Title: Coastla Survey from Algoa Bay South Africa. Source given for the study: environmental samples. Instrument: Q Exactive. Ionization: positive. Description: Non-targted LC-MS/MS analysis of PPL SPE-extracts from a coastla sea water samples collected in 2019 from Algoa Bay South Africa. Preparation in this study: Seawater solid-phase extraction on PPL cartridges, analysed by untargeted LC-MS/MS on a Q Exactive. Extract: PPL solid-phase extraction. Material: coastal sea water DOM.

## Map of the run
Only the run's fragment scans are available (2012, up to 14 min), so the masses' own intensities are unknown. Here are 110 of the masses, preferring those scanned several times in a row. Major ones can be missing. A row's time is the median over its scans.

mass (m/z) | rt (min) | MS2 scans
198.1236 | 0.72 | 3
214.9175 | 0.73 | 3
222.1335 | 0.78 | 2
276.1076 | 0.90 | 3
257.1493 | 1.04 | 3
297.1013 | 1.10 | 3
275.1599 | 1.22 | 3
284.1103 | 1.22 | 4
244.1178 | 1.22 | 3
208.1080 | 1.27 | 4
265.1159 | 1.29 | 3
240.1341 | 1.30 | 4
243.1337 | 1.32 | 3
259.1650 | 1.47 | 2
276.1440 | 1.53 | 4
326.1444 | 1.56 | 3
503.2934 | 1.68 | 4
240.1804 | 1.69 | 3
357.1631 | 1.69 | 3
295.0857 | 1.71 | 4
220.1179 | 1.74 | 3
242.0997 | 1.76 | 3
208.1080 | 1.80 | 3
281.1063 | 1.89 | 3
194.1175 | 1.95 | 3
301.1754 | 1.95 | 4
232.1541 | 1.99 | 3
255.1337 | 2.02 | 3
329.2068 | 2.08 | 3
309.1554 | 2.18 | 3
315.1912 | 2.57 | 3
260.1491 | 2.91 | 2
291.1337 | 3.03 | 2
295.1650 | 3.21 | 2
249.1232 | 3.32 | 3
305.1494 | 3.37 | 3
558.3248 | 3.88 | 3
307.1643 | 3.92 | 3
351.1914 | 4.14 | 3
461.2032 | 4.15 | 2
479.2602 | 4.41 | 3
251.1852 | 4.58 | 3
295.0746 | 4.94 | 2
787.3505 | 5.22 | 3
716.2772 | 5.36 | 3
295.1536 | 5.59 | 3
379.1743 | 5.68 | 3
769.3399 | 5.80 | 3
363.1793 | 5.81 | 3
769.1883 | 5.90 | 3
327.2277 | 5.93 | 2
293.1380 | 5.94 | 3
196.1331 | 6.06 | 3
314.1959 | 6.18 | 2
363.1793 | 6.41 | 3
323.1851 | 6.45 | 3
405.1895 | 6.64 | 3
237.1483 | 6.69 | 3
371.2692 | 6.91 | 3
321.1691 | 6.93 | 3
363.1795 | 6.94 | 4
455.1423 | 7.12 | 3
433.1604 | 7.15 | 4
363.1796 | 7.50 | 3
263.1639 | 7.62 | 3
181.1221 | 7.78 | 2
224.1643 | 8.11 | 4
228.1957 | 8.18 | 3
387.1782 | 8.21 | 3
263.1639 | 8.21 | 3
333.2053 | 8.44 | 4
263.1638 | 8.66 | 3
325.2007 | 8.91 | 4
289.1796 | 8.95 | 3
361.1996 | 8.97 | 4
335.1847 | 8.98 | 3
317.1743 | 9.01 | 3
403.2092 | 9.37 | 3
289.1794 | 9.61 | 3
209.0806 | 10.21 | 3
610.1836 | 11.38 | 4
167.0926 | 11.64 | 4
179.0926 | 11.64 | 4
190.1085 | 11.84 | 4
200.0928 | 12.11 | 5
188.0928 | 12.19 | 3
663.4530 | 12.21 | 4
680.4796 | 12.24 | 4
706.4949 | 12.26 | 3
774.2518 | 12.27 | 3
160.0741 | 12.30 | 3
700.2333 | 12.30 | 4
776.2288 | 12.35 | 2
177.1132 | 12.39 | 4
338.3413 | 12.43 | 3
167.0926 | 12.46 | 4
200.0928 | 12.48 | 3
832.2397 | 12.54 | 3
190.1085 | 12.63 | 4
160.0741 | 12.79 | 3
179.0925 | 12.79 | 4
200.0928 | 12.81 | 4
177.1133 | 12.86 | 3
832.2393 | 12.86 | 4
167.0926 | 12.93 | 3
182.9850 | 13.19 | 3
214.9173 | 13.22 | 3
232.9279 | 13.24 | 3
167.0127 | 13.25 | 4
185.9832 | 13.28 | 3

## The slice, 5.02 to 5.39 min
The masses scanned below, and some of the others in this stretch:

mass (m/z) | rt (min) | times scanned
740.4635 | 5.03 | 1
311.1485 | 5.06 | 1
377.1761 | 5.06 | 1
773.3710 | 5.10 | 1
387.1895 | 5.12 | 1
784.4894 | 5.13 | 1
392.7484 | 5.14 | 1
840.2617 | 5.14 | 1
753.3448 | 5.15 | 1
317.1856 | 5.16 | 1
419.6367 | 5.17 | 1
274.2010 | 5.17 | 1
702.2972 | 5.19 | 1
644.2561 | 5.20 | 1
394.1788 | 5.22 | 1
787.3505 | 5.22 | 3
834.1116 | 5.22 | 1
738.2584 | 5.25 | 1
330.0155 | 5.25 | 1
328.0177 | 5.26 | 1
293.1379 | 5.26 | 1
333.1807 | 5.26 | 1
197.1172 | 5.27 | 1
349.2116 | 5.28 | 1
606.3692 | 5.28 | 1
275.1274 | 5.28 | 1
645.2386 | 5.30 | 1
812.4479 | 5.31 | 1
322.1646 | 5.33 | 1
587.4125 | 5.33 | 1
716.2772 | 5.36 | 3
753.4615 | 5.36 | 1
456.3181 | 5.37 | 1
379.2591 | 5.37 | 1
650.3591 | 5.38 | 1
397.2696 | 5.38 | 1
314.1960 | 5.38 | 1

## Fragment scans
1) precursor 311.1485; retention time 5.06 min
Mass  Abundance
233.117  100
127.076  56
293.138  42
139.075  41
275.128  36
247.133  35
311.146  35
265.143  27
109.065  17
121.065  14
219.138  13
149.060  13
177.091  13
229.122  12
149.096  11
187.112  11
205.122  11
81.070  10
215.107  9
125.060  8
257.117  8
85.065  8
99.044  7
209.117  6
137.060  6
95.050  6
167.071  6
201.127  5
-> Ion C16H23O6+, likely [M+H]+ of C16H22O6; structure open. Confidence 0.93.
Peak assignments:
- 311.146 C16H23O6+ precursor
- 293.138 C16H21O5+ (loss of H2O)
- 275.128 C16H19O4+ (loss of 2 H2O)
- 265.143 C15H21O4+ (loss of CH2O2)
- 257.117 C16H17O3+ (loss of 3 H2O)
- 247.133 C15H19O3+ (loss of CH2O2 + H2O)
- 233.117 C14H17O3+ (loss of C2H6O3)
- 229.122 C15H17O2+
- 219.138 C14H19O2+ (loss of C2H4O4)
- 215.107 C14H15O2+
- 209.117 C12H17O3+ (loss of C4H6O3)
- 205.122 C13H17O2+ (loss of C3H6O4)
- 201.127 C14H17O+ (loss of C2H6O5)
- 187.112 C13H15O+ (loss of C3H8O5)
- 177.091 C11H13O2+ (loss of C5H10O4)
- 167.071 C9H11O3+ (loss of C7H12O3)
- 149.096 C10H13O+ (loss of C6H10O5)
- 149.060 C9H9O2+ (loss of C7H14O4)
- 139.075 C8H11O2+ (loss of C8H12O4)
- 137.060 C8H9O2+ (loss of C8H14O4)
- 127.076 C7H11O2+ (loss of C9H12O4)
- 125.060 C7H9O2+ (loss of C9H14O4)
- 121.065 C8H9O+ (loss of C8H14O5)
- 109.065 C7H9O+
- 99.044 C5H7O2+
- 95.050 C6H7O+
- 85.065 C5H9O+
- 81.070 C6H9+

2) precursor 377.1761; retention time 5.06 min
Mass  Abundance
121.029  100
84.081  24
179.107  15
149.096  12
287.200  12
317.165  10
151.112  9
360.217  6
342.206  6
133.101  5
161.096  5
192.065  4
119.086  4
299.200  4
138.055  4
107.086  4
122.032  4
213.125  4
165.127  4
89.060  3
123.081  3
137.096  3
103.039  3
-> Low-mass fragments fit 151.112 C10H15O+, 149.096 C10H13O+, 133.101 C10H13+, 84.081 C5H10N+. Often a marker: 84.081 (lysine or pipecolate immonium); isomers are possible.

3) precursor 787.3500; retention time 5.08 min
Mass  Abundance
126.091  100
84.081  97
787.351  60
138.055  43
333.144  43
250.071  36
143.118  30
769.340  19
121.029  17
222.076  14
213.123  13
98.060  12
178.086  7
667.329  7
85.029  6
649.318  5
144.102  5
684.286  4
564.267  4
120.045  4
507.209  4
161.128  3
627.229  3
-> Low-mass fragments fit 143.118 C7H15N2O+, 138.055 C7H8NO2+, 126.091 C7H12NO+, 98.060 C5H8NO+, 85.029 C4H5O2+, 84.081 C5H10N+. Often a marker: 84.081 (lysine or pipecolate immonium); isomers are possible.

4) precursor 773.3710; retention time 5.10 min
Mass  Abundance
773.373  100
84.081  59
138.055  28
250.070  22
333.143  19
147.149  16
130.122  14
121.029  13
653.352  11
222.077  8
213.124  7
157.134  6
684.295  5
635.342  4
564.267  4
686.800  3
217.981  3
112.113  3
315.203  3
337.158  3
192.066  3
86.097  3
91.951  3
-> Low-mass fragments fit 157.134 C8H17N2O+, 138.055 C7H8NO2+, 112.113 C7H14N+, 84.081 C5H10N+. Often a marker: 84.081 (lysine or pipecolate immonium); isomers are possible.

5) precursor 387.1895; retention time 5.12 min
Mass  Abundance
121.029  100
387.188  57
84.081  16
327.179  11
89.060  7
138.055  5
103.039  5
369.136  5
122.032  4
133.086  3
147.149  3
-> Low-mass fragments fit 138.055 C7H8NO2+, 89.060 C4H9O2+, 84.081 C5H10N+. Often a marker: 84.081 (lysine or pipecolate immonium); isomers are possible.

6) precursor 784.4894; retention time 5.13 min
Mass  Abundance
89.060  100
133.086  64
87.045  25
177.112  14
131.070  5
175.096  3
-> Likely HO-PEG17-OH, OCCOCCOCCOCCOCCOCCOCCOCCOCCOCCOCCOCCOCCOCCOCCOCCOCCO (C34H70O18, [M+NH4]+). Confidence 0.87. Class: Organooxygen compounds.
Candidates for C34H70O18 [M+NH4]+, with the chance of each:
- 0.87 HO-PEG17-OH, OCCOCCOCCOCCOCCOCCOCCOCCOCCOCCOCCOCCOCCOCCOCCOCCOCCO
- 0.13 none of these
Peak assignments:
- 177.112 C8H17O4+ (piece *CCOCCOCCOCCO)
- 133.086 C6H13O3+ (piece *CCOCCOCCO)
- 131.070 C6H11O3+
- 89.060 C4H9O2+ (piece *CCOCCO)
- 87.045 C4H7O2+

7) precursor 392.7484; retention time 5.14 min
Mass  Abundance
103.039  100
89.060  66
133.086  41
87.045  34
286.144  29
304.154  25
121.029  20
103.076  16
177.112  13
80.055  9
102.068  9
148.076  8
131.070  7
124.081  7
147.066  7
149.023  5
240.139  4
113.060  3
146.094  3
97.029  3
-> Low-mass fragments fit 148.076 C9H10NO+, 147.066 C6H11O4+, 133.086 C6H13O3+, 131.070 C6H11O3+, 103.076 C5H11O2+, 103.039 C4H7O3+, 89.060 C4H9O2+, 87.045 C4H7O2+. Often a marker: 133.086 (polyethylene glycol unit), 89.060 (polyethylene glycol unit); isomers are possible.

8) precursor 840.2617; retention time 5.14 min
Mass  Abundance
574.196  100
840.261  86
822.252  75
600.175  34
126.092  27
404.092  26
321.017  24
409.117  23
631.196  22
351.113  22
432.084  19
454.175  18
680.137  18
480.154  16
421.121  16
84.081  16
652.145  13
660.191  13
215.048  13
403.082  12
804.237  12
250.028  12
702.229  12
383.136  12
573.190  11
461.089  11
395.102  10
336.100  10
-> Losses from the precursor: H2O to 822.252. Low-mass fragments fit 126.092 C7H12NO+, 84.081 C5H10N+. Often a marker: 84.081 (lysine or pipecolate immonium); isomers are possible.

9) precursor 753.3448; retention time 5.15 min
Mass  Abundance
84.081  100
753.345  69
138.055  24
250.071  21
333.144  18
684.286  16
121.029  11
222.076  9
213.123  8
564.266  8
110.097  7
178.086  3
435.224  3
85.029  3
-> Low-mass fragments fit 138.055 C7H8NO2+, 110.097 C7H12N+, 84.081 C5H10N+. Often a marker: 84.081 (lysine or pipecolate immonium); isomers are possible.

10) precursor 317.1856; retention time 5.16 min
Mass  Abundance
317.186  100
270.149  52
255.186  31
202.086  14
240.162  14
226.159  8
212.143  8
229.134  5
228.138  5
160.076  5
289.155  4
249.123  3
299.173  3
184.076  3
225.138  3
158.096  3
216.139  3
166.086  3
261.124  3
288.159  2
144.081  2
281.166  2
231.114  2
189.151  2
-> Ion C18H25N2O3+, likely [M+H]+ of C18H24N2O3; structure open. Confidence 0.98.
Peak assignments:
- 317.186 C18H25N2O3+ precursor
- 289.155 C16H21N2O3+ (loss of C2H4)
- 288.159 C17H22NO3+ (loss of CH3N)
- 281.166 C18H21N2O+ (loss of 2 H2O)
- 270.149 C17H20NO2+ (loss of CH5NO)
- 261.124 C14H17N2O3+ (loss of C4H8)
- 255.186 C17H23N2+ (loss of CH2O3)
- 249.123 C13H17N2O3+ (loss of C5H8)
- 240.162 C16H20N2+•
- 231.114 C13H15N2O2+ (loss of C5H10O)
- 229.134 C14H17N2O+ (loss of C4H8O2)
- 228.138 C15H18NO+ (loss of C3H7NO2)
- 226.159 C16H20N+ (loss of C2H5NO3)
- 216.139 C14H18NO+ (loss of C4H7NO2)
- 212.143 C15H18N+ (loss of C3H7NO3)
- 202.086 C12H12NO2+ (loss of C6H13NO)
- 184.076 C12H10NO+ (loss of C6H15NO2)
- 166.086 C9H12NO2+ (loss of C9H13NO)
- 160.076 C10H10NO+ (loss of C8H15NO2)
- 158.096 C11H12N+ (loss of C7H13NO3)
- 144.081 C10H10N+ (loss of C8H15NO3)

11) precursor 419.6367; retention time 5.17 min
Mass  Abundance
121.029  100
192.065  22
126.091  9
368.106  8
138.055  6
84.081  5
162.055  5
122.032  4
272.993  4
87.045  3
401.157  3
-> Low-mass fragments fit 138.055 C7H8NO2+, 126.091 C7H12NO+, 84.081 C5H10N+.

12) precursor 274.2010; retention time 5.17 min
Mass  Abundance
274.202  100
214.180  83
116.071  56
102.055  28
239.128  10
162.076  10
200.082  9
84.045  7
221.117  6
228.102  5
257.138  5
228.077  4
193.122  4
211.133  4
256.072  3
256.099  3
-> Ion C14H28NO4+, likely [M+H]+ of C14H27NO4; structure open. Confidence 0.95. Class: Carboxylic acids and derivatives.
Candidates for C14H27NO4 [M+H]+, with the chance of each:
- 0.36 3-[2-carboxyethyl(octyl)amino]propanoic acid, CCCCCCCCN(CCC(=O)O)CCC(=O)O
- 0.18 3-[2-carboxyethyl(2-ethylhexyl)amino]propanoic acid, CCCCC(CC)CN(CCC(=O)O)CCC(=O)O
- 0.46 none of these
Peak assignments:
- 274.202 C14H28NO4+ precursor
- 214.180 C12H24NO2+ (loss of C2H4O2)
- 211.133 C12H19O3+
- 193.122 C12H17O2+
- 162.076 C6H12NO4+ (loss of C8H16)
- 116.071 C5H10NO2+ (loss of C9H18O2)
- 102.055 C4H8NO2+ (loss of C10H20O2)
- 84.045 C4H6NO+ (loss of C10H22O3)

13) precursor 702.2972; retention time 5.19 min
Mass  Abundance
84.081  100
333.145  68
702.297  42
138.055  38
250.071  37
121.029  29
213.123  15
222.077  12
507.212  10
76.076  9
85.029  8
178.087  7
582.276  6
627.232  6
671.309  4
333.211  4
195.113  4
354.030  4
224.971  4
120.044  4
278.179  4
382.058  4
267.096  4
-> Low-mass fragments fit 138.055 C7H8NO2+, 85.029 C4H5O2+, 84.081 C5H10N+, 76.076 C3H10NO+. Often a marker: 84.081 (lysine or pipecolate immonium); isomers are possible.

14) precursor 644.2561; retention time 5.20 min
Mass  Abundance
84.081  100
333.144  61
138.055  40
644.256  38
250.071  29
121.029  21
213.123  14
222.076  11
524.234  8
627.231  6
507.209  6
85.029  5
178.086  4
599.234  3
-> Low-mass fragments fit 138.055 C7H8NO2+, 84.081 C5H10N+. Often a marker: 84.081 (lysine or pipecolate immonium); isomers are possible.

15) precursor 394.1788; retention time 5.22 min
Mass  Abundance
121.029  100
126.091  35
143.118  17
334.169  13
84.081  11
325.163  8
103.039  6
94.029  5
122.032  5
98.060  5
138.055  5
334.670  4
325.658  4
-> Low-mass fragments fit 143.118 C7H15N2O+, 126.091 C7H12NO+, 103.039 C4H7O3+, 98.060 C5H8NO+, 94.029 C5H4NO+, 84.081 C5H10N+. Tentative formulas, best first: C19H28N3O4S+, score 0.23.

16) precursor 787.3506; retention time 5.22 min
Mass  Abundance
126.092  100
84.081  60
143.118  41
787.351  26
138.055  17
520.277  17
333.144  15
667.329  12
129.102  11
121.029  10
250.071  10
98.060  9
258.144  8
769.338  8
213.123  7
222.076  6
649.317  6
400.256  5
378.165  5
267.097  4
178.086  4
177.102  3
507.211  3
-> Low-mass fragments fit 143.118 C7H15N2O+, 138.055 C7H8NO2+, 129.102 C6H13N2O+, 126.092 C7H12NO+, 98.060 C5H8NO+, 84.081 C5H10N+. Often a marker: 84.081 (lysine or pipecolate immonium); isomers are possible.

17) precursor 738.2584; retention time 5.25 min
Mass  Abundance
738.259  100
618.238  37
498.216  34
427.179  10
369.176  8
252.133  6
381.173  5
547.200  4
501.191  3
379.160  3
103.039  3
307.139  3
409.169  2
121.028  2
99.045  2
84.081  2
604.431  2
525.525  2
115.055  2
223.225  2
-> Low-mass fragments fit 103.039 C4H7O3+, 84.081 C5H10N+.

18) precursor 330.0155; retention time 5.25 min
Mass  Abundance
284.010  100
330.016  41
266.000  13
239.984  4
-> Losses from the precursor: CH2O2 to 284.010, CH2O2 + H2O to 266.000. Tentative formulas, best first: C12H9N3NaO5S+, score 0.28.

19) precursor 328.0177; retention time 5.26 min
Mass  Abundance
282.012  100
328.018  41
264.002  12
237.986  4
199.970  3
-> Ion C13H15BrNO4+, likely [M+H]+ of C13H14BrNO4; structure open. Confidence 0.90.
Candidates for C13H14BrNO4 [M+H]+, with the chance of each:
- 0.21 5-[[(2-bromobenzoyl)amino]methyl]oxolane-2-carboxylic acid, O=C(NCC1CCC(C(=O)O)O1)c1ccccc1Br
- 0.79 none of these
Peak assignments:
- 328.018 C13H15BrNO4+ precursor
- 282.012 C12H13BrNO2+ (loss of CH2O2)
- 264.002 C12H11BrNO+ (loss of CH2O2 + H2O)

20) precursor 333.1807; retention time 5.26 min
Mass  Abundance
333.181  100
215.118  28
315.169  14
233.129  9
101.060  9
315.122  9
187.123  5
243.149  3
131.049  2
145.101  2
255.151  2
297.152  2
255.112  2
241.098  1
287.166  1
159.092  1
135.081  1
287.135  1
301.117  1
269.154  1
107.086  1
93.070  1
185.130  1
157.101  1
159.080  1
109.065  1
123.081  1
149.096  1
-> Ion C18H25N2O4+, likely [M+H]+ of C18H24N2O4; structure open. Confidence 0.81.
Peak assignments:
- 333.181 C18H25N2O4+ precursor
- 255.151 C16H19N2O+ (loss of C2H6O3)
- 243.149 C15H19N2O+ (loss of C3H6O3)
- 233.129 C13H17N2O2+ (loss of C5H8O2)
- 215.118 C13H15N2O+ (loss of C5H10O3)
- 187.123 C12H15N2+ (loss of C6H10O4)
- 159.092 C10H11N2+ (loss of C8H14O4)
- 145.101 C11H13+ (loss of C7H12N2O4)
- 135.081 C9H11O+ (loss of C9H14N2O3)
- 131.049 C9H7O+
- 101.060 C5H9O2+

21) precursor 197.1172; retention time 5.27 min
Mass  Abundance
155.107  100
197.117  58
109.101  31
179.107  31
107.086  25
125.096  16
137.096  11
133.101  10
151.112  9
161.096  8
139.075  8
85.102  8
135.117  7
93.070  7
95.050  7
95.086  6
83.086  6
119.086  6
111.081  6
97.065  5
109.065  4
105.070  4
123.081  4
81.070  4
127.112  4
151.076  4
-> Composition C11H17O3+; not identified further. Confidence 1.00.
Peak assignments:
- 197.117 C11H17O3+ precursor
- 179.107 C11H15O2+ (loss of H2O)
- 161.096 C11H13O+ (loss of 2 H2O)
- 155.107 C9H15O2+ (loss of C2H2O)
- 151.112 C10H15O+ (loss of CH2O2)
- 139.075 C8H11O2+ (loss of C3H6O)
- 137.096 C9H13O+ (loss of C2H4O2)
- 135.117 C10H15+ (loss of CH2O3)
- 133.101 C10H13+ (loss of CH2O2 + H2O)
- 125.096 C8H13O+ (loss of C3H4O2)
- 123.081 C8H11O+ (loss of C3H6O2)
- 119.086 C9H11+ (loss of C2H6O3)
- 111.081 C7H11O+ (loss of C4H6O2)
- 109.101 C8H13+ (loss of C3H4O3)
- 109.065 C7H9O+ (loss of C4H8O2)
- 107.086 C8H11+ (loss of C3H6O3)
- 105.070 C8H9+ (loss of C3H8O3)
- 97.065 C6H9O+ (loss of C5H8O2)
- 95.086 C7H11+ (loss of C4H6O3)
- 95.050 C6H7O+ (loss of C5H10O2)
- 93.070 C7H9+ (loss of C4H8O3)
- 85.102 C6H13+ (loss of C5H4O3)
- 83.086 C6H11+ (loss of C5H6O3)

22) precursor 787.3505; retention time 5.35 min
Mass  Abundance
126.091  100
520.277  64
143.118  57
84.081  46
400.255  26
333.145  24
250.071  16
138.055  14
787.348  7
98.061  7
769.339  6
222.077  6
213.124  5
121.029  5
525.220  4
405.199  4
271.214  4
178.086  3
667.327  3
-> Low-mass fragments fit 143.118 C7H15N2O+, 138.055 C7H8NO2+, 126.091 C7H12NO+, 98.061 C5H8NO+, 84.081 C5H10N+. Often a marker: 84.081 (lysine or pipecolate immonium); isomers are possible.

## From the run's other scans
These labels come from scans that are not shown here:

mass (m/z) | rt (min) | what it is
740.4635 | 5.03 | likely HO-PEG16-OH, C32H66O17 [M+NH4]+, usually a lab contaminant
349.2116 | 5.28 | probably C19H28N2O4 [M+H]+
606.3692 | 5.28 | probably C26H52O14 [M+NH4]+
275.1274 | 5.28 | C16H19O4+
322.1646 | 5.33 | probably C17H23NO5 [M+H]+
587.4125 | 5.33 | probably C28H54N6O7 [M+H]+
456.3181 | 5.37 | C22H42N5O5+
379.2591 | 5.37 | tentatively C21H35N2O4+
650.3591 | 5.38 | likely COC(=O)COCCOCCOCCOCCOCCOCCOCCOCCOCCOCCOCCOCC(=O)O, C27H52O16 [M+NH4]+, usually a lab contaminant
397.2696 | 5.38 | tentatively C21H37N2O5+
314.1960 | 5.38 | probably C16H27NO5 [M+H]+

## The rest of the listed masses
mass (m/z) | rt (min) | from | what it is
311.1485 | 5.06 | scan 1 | probably C16H22O6 [M+H]+
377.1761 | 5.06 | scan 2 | unknown
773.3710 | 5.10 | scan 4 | unknown
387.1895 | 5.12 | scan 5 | unknown
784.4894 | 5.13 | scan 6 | likely HO-PEG17-OH, C34H70O18 [M+NH4]+, usually a lab contaminant
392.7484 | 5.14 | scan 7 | unknown
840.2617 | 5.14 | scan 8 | unknown
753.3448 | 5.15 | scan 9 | unknown
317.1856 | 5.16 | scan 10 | probably C18H24N2O3 [M+H]+
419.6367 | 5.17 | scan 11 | unknown
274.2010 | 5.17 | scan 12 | probably C14H27NO4 [M+H]+
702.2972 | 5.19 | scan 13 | unknown
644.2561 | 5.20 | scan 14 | unknown
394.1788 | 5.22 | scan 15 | unknown
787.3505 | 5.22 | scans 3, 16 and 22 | unknown
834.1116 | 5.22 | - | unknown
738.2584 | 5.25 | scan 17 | unknown
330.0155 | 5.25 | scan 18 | unknown
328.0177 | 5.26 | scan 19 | probably C13H14BrNO4 [M+H]+
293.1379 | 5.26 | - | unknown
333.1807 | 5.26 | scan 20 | probably C18H24N2O4 [M+H]+
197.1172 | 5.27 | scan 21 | C11H17O3+
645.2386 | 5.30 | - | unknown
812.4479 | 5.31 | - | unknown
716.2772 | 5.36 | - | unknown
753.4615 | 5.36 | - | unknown